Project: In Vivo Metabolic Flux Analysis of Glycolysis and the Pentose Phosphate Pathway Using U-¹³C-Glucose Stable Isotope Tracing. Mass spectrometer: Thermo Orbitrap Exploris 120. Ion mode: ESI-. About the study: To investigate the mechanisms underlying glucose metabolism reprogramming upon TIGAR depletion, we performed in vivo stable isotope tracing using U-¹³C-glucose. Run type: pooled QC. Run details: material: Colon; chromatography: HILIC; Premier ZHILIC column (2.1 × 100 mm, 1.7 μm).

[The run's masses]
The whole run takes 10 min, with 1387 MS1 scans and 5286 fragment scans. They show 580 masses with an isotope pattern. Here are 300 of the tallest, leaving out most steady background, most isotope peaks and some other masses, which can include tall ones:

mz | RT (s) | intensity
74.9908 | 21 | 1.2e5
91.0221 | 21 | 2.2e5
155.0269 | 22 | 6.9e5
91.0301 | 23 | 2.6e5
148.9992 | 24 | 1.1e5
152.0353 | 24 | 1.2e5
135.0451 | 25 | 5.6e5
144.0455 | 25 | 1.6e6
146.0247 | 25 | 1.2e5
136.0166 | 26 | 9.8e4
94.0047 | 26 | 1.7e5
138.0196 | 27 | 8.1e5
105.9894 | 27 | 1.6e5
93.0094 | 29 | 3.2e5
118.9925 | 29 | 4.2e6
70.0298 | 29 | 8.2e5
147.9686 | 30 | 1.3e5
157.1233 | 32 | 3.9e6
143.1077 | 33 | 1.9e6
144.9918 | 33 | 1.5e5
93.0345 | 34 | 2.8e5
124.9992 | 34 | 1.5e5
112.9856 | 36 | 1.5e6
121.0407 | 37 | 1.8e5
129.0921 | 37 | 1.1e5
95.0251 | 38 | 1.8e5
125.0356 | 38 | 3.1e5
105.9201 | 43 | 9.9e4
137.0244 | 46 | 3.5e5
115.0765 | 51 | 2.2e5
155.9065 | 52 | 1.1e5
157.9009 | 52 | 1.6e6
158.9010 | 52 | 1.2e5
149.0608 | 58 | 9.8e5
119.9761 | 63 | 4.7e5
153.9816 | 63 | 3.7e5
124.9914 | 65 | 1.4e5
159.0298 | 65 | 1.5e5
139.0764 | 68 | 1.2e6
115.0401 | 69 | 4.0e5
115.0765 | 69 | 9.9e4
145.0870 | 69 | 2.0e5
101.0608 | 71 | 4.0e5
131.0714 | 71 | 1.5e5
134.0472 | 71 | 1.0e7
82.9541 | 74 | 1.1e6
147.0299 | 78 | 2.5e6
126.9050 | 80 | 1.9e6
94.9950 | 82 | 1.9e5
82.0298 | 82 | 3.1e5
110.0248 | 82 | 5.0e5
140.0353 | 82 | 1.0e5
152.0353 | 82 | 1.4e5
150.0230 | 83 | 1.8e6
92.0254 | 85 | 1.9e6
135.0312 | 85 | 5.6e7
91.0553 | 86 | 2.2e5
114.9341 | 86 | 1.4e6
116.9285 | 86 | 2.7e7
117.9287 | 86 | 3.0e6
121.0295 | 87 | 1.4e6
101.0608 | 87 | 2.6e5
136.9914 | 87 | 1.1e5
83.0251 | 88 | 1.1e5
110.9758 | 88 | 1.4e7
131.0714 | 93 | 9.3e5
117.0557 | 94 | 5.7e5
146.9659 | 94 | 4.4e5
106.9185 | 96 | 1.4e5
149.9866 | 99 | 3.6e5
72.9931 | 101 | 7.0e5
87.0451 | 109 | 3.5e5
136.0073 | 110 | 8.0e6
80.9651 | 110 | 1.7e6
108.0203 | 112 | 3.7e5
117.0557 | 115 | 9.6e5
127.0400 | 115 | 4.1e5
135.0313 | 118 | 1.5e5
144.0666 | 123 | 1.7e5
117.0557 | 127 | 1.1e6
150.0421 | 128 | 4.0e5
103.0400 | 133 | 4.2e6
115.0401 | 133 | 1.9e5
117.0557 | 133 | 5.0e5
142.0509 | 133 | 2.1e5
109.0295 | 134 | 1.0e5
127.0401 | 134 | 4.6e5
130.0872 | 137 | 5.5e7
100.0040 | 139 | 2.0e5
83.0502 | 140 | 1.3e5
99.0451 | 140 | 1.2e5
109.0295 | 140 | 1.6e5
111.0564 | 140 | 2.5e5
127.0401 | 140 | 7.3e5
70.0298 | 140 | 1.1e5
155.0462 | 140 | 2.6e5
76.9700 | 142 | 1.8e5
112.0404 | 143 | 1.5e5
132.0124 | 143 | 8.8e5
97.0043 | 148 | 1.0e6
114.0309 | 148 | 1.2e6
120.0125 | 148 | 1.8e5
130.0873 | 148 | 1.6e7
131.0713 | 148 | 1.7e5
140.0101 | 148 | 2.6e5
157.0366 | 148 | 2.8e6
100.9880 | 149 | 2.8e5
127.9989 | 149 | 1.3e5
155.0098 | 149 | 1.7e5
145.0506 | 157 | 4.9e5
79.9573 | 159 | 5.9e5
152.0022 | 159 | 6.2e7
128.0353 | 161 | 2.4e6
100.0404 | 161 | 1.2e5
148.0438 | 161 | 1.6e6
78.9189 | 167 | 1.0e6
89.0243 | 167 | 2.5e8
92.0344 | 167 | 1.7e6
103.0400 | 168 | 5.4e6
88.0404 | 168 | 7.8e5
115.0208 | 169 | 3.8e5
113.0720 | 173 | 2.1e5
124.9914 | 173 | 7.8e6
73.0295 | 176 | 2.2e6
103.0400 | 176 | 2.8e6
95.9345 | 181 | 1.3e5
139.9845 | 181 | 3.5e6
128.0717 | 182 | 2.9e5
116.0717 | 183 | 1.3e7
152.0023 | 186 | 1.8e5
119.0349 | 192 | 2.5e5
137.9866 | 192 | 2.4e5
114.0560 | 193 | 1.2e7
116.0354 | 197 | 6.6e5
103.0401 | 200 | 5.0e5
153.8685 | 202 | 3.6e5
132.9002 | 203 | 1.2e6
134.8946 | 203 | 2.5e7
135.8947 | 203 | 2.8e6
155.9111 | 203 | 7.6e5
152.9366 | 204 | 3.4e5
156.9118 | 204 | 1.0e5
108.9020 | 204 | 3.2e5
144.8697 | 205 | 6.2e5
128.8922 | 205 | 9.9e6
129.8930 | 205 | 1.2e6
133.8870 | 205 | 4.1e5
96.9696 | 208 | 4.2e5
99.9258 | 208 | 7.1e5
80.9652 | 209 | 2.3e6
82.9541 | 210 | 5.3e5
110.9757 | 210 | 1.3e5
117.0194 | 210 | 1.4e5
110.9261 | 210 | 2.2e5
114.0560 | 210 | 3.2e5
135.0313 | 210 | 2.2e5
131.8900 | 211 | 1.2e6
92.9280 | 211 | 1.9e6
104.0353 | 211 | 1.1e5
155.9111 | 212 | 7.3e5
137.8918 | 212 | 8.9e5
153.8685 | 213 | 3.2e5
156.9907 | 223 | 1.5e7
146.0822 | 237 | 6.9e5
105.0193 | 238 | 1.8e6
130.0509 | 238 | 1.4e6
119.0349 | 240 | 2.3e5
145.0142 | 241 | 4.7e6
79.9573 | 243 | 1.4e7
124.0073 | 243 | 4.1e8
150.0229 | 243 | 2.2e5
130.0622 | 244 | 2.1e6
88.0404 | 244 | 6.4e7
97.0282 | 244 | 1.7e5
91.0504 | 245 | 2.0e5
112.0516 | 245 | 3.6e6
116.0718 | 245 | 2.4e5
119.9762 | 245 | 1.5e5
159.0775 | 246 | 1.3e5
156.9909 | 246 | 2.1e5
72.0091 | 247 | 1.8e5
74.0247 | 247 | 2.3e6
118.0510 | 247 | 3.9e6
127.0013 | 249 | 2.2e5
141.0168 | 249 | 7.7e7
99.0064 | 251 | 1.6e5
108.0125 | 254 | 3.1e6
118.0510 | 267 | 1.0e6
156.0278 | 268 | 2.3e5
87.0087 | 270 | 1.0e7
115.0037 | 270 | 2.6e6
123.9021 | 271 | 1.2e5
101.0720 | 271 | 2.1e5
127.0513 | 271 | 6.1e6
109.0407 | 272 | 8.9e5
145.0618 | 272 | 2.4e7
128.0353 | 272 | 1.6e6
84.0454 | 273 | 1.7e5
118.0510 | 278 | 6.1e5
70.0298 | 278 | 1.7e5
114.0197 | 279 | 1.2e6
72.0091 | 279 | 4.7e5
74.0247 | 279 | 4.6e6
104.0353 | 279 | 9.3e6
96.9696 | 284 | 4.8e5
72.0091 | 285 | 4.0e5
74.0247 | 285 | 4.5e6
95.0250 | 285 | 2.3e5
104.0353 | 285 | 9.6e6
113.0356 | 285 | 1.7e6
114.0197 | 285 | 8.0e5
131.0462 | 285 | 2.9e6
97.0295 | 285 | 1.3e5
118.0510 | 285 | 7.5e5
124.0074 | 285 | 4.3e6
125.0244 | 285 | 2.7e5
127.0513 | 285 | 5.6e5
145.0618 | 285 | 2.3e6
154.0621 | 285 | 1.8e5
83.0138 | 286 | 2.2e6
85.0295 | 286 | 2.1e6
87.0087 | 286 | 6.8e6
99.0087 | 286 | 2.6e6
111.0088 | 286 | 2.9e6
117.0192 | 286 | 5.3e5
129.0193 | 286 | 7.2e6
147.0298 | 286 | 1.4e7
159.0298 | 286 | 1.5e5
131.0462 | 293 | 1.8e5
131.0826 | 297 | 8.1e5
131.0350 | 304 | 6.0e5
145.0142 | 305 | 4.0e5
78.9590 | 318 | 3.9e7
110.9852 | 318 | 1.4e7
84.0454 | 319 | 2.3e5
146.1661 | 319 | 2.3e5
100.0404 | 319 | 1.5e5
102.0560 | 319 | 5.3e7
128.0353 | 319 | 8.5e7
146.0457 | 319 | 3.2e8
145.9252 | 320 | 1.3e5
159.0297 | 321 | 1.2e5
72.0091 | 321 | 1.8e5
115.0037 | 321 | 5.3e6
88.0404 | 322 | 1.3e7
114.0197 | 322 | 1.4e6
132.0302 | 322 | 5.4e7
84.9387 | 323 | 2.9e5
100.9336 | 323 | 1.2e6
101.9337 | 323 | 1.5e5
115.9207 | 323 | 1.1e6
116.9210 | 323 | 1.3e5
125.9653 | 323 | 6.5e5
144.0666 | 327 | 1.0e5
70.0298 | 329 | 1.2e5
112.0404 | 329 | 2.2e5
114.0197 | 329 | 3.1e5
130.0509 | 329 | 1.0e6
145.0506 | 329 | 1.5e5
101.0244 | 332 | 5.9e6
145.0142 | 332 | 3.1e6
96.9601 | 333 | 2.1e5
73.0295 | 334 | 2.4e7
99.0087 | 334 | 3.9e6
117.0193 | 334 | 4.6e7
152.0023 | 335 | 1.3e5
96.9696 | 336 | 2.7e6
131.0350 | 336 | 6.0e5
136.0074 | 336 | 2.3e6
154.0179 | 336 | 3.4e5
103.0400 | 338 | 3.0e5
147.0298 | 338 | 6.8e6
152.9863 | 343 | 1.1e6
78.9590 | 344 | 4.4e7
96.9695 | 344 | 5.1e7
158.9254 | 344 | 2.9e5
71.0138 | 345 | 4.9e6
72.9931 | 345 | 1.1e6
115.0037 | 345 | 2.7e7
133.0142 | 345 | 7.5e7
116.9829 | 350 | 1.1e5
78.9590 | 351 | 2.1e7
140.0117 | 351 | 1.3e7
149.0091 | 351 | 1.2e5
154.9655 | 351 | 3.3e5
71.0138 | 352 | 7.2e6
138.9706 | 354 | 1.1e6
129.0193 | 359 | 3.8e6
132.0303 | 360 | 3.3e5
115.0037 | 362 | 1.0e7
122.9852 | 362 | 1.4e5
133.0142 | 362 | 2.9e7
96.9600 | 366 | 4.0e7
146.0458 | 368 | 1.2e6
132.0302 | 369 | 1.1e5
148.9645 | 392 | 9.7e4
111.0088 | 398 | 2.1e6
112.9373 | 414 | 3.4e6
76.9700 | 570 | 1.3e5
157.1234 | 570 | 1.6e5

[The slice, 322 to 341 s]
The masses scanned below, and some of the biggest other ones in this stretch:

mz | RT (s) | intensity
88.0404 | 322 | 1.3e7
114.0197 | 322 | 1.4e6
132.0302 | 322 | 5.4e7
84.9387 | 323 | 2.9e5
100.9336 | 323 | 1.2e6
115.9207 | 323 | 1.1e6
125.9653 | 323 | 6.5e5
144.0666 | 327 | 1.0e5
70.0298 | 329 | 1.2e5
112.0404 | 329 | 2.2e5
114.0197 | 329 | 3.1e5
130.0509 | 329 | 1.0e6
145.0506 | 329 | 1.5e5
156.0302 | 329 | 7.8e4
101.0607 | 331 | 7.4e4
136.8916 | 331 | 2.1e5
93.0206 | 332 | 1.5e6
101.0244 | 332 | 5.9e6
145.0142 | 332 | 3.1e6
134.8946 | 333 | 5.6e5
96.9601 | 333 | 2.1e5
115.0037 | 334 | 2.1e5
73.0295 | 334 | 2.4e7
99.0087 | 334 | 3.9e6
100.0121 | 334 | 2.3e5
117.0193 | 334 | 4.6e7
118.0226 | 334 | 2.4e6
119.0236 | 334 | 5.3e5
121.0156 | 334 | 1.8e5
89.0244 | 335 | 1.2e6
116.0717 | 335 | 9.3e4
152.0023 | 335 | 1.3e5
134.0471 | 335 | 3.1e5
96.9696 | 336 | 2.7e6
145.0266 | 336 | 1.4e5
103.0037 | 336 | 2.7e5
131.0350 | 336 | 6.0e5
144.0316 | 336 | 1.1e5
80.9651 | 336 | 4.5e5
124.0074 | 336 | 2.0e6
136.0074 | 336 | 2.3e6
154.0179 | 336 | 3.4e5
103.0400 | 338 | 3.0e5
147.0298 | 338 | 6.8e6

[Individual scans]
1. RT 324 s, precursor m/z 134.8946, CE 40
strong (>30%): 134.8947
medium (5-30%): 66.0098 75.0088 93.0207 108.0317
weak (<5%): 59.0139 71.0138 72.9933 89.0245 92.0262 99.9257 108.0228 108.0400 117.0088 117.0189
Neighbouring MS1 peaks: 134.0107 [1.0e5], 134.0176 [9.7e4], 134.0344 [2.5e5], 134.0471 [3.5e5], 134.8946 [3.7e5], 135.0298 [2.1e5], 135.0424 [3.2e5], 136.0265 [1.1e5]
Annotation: Unassigned. The spectrum may be mixed.

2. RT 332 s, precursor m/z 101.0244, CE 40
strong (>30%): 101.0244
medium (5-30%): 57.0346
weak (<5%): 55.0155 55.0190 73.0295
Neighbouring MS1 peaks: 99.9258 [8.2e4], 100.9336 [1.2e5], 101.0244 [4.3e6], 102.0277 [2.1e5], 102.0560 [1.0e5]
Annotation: Ion formula C4H5O3-; adduct and structure open.
Assigned peaks: 55.0190: C3H3O- (CH2O2 lost); 57.0346: C3H5O- (CO2 lost); 73.0295: C3H5O2- (CO lost); 101.0244: C4H5O3- (precursor)

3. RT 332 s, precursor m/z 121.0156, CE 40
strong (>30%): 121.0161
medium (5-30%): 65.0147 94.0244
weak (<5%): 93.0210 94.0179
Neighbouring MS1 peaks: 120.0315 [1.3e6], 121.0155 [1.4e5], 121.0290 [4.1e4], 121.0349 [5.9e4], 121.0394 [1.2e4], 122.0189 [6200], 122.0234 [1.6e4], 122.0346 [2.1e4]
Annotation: Best ion formula, uncertain: C4HN4O-.

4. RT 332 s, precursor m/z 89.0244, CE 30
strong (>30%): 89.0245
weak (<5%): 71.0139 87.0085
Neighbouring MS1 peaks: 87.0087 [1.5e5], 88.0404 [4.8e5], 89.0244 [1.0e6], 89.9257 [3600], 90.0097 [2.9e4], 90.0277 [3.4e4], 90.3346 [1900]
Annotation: Ion C3H5O3-, likely [M-H]- of C3H6O3; structure open. A better scan would help confirm this.
Assigned peaks: 71.0139: C3H3O2- (H2O lost); 89.0245: C3H5O3- (precursor)
Ranked candidates for C3H6O3 [M-H]-: Lactic acid, CC(O)C(=O)O 0.11; Dihydroxyacetone, O=C(CO)CO 0.09; Glyceraldehyde, O=CC(O)CO 0.04; 3,3-dihydroxypropanal, O=CCC(O)O 0.03; prop-2-ene-1,1,2-triol, C=C(O)C(O)O 0.03; something else 0.70

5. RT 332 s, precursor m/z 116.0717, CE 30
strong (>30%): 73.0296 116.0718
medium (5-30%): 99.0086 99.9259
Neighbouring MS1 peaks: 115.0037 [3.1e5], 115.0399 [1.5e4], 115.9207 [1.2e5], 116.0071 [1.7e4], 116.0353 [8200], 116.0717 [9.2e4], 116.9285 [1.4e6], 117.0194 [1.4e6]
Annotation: Tentatively VALINE, CC(C)C(N)C(=O)O or a related isomer (C5H11NO2, [M-H]-). A better scan would help confirm this. The spectrum may be mixed.
Assigned peaks: 73.0296: C3H5O2- (C2H5N lost); 116.0718: C5H10NO2- (precursor)

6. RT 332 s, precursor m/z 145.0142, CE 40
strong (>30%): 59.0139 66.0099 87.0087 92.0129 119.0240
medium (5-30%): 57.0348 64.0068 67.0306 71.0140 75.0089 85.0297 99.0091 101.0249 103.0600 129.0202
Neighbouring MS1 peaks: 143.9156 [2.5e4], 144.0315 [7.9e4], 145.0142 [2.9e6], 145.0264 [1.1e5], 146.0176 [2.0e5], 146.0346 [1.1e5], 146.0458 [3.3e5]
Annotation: Ion formula C5H5O5-; adduct and structure open.

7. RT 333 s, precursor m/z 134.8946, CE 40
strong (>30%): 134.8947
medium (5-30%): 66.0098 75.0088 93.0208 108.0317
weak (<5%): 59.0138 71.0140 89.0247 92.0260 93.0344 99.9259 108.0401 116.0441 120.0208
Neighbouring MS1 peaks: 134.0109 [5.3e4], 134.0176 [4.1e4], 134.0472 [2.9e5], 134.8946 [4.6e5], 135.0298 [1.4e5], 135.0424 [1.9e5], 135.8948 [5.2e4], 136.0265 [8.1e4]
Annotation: Unknown.

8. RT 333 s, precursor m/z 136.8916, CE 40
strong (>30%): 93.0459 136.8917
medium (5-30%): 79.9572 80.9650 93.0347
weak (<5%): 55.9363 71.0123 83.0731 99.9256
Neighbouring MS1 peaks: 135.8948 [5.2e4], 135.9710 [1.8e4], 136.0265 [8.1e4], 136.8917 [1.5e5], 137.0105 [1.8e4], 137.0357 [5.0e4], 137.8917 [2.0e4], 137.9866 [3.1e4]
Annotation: Reads as inorganic or metal-containing ion. A better scan would help confirm this.

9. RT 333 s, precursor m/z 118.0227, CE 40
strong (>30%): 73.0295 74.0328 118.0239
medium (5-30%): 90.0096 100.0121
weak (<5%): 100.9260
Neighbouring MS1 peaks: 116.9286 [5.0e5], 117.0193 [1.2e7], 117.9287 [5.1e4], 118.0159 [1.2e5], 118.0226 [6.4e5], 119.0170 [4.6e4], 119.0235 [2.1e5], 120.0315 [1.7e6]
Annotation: Ion formula C4H5O4-; adduct and structure open. What was isolated is the M+1 isotope of that ion.

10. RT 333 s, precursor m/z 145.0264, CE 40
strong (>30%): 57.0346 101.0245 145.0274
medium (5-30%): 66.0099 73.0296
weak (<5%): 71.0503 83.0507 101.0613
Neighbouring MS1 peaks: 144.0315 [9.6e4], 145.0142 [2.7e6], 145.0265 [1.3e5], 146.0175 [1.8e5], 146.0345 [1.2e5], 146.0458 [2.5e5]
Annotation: Ion formula C5HN6-; adduct and structure open. A better scan would help confirm this. Much of the strong signal is not assigned to this ion. The spectrum may be mixed.

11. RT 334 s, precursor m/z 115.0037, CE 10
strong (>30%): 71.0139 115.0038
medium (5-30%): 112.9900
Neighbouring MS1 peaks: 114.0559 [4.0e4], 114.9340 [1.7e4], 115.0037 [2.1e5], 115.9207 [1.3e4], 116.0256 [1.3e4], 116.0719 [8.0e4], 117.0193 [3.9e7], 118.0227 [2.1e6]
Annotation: Ion C4H3O4-, likely [M-H]- of C4H4O4; structure open. A better scan would help confirm this.
Assigned peaks: 71.0139: C3H3O2- (CO2 lost); 115.0038: C4H3O4- (precursor)
Ranked candidates for C4H4O4 [M-H]-: Fumaric acid, O=C(O)C=CC(=O)O 0.37; 3-hydroxy-4-oxobut-2-enoic acid, O=CC(O)=CC(=O)O 0.05; 2-methyl-3-oxooxirane-2-carboxylic acid, CC1(C(=O)O)OC1=O 0.04; something else 0.54

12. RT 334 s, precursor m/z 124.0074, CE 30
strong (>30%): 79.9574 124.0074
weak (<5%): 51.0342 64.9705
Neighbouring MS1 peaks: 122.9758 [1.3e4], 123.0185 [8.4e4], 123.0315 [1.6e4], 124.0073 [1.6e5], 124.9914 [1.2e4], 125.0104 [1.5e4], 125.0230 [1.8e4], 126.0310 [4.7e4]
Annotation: Ion C2H6NO3S-, likely [M-H]- of C2H7NO3S; structure open.
Ranked candidates for C2H7NO3S [M-H]-: Taurine, NCCS(=O)(=O)O 0.32; methyl methylsulfamate, CNS(=O)(=O)OC 0.03; something else 0.65

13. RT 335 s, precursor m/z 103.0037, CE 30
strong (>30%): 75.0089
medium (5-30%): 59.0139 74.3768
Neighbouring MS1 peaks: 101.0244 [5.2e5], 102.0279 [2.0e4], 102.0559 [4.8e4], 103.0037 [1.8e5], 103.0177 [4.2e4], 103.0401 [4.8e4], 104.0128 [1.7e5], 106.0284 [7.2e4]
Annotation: Ion C3H3O4-, likely [M-H]- of C3H4O4; structure open.
Assigned peaks: 59.0139: C2H3O2- (CO2 lost); 75.0089: C2H3O3- (CO lost)
Ranked candidates for C3H4O4 [M-H]-: Hydroxypyruvate, O=C(O)C(=O)CO 0.08; 2-hydroperoxyprop-2-enoic acid, C=C(OO)C(=O)O 0.04; 2-methoxy-2-oxoacetic acid, COC(=O)C(=O)O 0.04; 2-oxopropaneperoxoic acid, CC(=O)C(=O)OO 0.04; something else 0.80

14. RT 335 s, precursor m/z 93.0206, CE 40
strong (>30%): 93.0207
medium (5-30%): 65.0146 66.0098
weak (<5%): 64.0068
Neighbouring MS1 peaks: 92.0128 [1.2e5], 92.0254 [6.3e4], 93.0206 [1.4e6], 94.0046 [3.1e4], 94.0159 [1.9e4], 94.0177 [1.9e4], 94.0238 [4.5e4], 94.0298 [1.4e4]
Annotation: Ion C3HN4-, likely [M-H]- of C3H2N4; structure open.

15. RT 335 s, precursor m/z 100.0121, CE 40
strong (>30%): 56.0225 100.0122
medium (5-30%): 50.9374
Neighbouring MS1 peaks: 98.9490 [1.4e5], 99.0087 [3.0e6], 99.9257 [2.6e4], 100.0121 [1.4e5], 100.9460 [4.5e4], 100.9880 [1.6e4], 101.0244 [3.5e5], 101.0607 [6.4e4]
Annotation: Ion formula C4H3O3-; adduct and structure open. What was isolated is the M+1 isotope of that ion.

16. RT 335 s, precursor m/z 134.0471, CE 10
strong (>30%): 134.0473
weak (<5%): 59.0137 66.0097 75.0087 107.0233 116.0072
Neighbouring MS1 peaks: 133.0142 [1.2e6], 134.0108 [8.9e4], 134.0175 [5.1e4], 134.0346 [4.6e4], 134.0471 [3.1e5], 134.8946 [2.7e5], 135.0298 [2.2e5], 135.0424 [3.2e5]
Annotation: Ion formula C5H4N5-; adduct and structure open.

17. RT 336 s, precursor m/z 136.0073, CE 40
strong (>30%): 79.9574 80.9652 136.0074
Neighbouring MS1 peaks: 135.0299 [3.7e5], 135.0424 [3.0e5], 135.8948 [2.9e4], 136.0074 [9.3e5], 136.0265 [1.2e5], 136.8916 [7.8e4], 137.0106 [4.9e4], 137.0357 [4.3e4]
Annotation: Ion C3H6NO3S-, likely [M-H]- of C3H7NO3S; structure open.
Assigned peaks: 80.9652: HO3S- (C3H5N lost); 136.0074: C3H6NO3S- (precursor)
Ranked candidates for C3H7NO3S [M-H]-: 3-iminopropane-1-sulfonic acid, N=CCCS(=O)(=O)O 0.12; (ethenylamino)methanesulfonic acid, C=CNCS(=O)(=O)O 0.12; 1-aminoprop-2-ene-1-sulfonic acid, C=CC(N)S(=O)(=O)O 0.06; something else 0.70

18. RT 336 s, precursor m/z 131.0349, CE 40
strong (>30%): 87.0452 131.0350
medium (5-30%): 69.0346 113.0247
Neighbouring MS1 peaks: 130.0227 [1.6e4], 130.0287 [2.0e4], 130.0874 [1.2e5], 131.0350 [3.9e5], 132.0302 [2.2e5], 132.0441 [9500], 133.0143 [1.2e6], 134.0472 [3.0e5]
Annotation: Ion formula C5H7O4-; adduct and structure open.
Assigned peaks: 69.0346: C4H5O- (CH2O3 lost); 87.0452: C4H7O2- (CO2 lost); 113.0247: C5H5O3- (H2O lost); 131.0350: C5H7O4- (precursor)

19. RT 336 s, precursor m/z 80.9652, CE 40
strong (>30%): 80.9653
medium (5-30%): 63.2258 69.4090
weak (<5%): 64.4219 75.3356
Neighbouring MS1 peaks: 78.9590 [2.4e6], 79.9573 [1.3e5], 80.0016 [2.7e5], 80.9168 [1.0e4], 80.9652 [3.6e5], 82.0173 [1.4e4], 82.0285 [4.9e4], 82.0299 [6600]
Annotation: Best ion formula, uncertain: HO3S-. May be an in-source fragment.

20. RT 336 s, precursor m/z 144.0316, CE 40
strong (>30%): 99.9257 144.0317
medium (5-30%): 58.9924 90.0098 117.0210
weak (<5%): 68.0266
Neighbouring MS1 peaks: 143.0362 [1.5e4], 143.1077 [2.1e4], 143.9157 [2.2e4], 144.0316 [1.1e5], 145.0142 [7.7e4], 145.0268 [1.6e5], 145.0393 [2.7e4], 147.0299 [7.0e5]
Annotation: Ion formula C6H2N5-; adduct and structure open.

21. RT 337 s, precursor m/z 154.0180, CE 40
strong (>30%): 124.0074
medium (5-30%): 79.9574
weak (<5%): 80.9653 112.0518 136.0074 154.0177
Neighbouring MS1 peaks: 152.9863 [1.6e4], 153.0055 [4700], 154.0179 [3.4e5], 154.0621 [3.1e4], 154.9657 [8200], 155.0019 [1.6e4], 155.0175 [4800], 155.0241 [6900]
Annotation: Ion C3H8NO4S-, likely [M-H]- of C3H9NO4S; structure open.
Assigned peaks: 124.0074: C2H6NO3S- (CH2O lost); 154.0177: C3H8NO4S- (precursor)
Ranked candidates for C3H9NO4S [M-H]-: 2-(hydroxymethylamino)ethanesulfonic acid, O=S(=O)(O)CCNCO 0.18; something else 0.82

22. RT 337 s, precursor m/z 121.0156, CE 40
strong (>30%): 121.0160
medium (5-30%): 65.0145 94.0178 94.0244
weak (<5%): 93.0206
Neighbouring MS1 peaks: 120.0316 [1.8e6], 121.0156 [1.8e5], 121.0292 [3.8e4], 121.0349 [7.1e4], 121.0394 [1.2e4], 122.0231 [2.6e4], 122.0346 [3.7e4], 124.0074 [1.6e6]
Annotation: Best ion formula, uncertain: C4HN4O-.

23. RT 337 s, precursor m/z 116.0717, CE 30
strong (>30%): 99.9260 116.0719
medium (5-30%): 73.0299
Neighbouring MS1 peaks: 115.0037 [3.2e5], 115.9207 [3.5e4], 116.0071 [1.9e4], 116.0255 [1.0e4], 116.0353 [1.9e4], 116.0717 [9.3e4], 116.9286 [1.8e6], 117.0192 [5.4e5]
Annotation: Ion formula C5H10NO2-; adduct and structure open.

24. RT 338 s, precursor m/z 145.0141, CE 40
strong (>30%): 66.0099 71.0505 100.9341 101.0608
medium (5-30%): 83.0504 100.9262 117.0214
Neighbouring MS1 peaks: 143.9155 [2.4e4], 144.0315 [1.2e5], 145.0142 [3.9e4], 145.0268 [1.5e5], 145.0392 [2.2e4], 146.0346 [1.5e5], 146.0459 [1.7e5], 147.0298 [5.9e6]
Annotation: Best ion formula, uncertain: C5H5O5-. The spectrum may be mixed.

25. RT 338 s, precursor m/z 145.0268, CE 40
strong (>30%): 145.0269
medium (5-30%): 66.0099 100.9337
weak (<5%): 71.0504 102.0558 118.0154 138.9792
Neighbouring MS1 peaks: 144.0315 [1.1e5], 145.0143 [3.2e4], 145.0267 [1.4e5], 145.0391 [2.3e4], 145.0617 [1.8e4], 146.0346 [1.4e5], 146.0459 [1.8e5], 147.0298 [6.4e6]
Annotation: Ion formula C5HN6-; adduct and structure open. A better scan would help confirm this.

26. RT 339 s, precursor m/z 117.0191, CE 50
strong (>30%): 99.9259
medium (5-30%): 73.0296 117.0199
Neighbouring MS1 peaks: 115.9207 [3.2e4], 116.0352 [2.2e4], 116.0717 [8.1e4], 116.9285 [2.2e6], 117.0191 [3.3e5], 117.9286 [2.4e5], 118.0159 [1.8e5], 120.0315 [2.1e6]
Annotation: Ion formula C4H5O4-; adduct and structure open. The spectrum may be mixed.

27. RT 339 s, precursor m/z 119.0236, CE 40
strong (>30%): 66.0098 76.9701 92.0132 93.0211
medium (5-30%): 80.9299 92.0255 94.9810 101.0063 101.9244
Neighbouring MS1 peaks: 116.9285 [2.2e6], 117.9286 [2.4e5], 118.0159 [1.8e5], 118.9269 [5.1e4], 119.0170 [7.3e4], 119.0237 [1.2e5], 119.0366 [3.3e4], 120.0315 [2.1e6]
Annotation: Precursor loses HCN to 92.0132. The spectrum may be mixed.

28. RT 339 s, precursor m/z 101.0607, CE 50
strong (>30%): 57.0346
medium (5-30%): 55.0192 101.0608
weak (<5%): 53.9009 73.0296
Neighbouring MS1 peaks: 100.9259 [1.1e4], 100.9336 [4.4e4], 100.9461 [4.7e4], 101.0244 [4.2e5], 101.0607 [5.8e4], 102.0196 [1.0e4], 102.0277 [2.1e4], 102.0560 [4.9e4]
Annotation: Ion C5H9O2-, likely [M-H]- of C5H10O2; structure open.
Assigned peaks: 55.0192: C3H3O- (C2H6O lost); 57.0346: C3H5O- (C2H4O lost); 73.0296: C3H5O2- (C2H4 lost); 101.0608: C5H9O2- (precursor)
Ranked candidates for C5H10O2 [M-H]-: isovalerate, CC(C)CC(=O)O 0.24; Pivalic acid, CC(C)(C)C(=O)O 0.08; something else 0.68

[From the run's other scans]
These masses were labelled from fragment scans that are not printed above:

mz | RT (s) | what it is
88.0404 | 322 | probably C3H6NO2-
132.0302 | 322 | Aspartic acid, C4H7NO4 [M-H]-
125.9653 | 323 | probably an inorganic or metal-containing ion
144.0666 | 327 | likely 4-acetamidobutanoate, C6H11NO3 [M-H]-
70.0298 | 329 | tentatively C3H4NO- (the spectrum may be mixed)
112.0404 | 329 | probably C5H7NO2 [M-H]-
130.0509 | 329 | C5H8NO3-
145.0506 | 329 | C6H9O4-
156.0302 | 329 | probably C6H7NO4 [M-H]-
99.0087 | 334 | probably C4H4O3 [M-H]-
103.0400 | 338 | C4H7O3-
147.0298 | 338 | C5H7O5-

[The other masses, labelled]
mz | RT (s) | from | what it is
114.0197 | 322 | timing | probably [M-H-H2O]- of the molecule that gives 132.0302 (Aspartic acid)
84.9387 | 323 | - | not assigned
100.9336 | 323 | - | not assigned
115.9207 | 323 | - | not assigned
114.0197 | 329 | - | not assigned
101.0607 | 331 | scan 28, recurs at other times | probably C5H10O2 [M-H]- (perhaps background, or a peak's tail)
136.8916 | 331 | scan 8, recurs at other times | probably an inorganic or metal-containing ion (perhaps background, or a peak's tail)
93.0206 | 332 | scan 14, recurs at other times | probably C3H2N4 [M-H]- (perhaps background, or a peak's tail)
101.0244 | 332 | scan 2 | C4H5O3-
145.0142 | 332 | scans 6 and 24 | probably C5H5O5-
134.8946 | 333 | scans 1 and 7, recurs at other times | not assigned (perhaps background, or a peak's tail)
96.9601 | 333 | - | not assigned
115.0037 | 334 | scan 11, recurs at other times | probably C4H4O4 [M-H]- (perhaps background, or a peak's tail)
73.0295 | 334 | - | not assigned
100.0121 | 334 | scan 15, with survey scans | probably an isotope peak of 99.0087
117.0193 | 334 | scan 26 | probably C4H5O4- (the spectrum may be mixed)
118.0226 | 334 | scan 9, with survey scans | probably an isotope peak of 117.0193
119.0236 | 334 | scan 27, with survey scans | probably an isotope peak of 117.0193
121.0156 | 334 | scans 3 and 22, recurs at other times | tentatively C4HN4O- (perhaps background, or a peak's tail)
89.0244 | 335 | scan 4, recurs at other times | probably C3H6O3 [M-H]- (perhaps background, or a peak's tail)
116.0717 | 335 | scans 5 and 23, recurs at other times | tentatively VALINE or an isomer, C5H11NO2 [M-H]- (the spectrum may be mixed) (perhaps background, or a peak's tail)
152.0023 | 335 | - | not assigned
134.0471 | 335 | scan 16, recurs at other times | probably C5H4N5- (perhaps background, or a peak's tail)
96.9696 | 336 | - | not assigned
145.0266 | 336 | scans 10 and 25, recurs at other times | probably C5HN6- (the spectrum may be mixed) (perhaps background, or a peak's tail)
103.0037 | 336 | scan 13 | probably C3H4O4 [M-H]-
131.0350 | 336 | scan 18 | C5H7O4-
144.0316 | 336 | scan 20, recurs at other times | probably C6H2N5- (perhaps background, or a peak's tail)
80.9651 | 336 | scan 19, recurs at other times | tentatively HO3S- (perhaps background, or a peak's tail)
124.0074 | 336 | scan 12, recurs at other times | probably C2H7NO3S [M-H]- (perhaps background, or a peak's tail)
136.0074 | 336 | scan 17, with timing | probably [M-H-H2O]- of the molecule that gives 154.0179 (C3H9NO4S)
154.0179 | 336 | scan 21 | probably C3H9NO4S [M-H]-

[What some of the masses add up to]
- At 322 s, 2 masses probably come from one molecule, Aspartic acid (C4H7NO4): 132.0302 [M-H]- and 114.0197 [M-H-H2O]-.
- At 336 s, 2 masses probably come from one molecule, C3H9NO4S: 154.0179 [M-H]- and 136.0074 [M-H-H2O]-.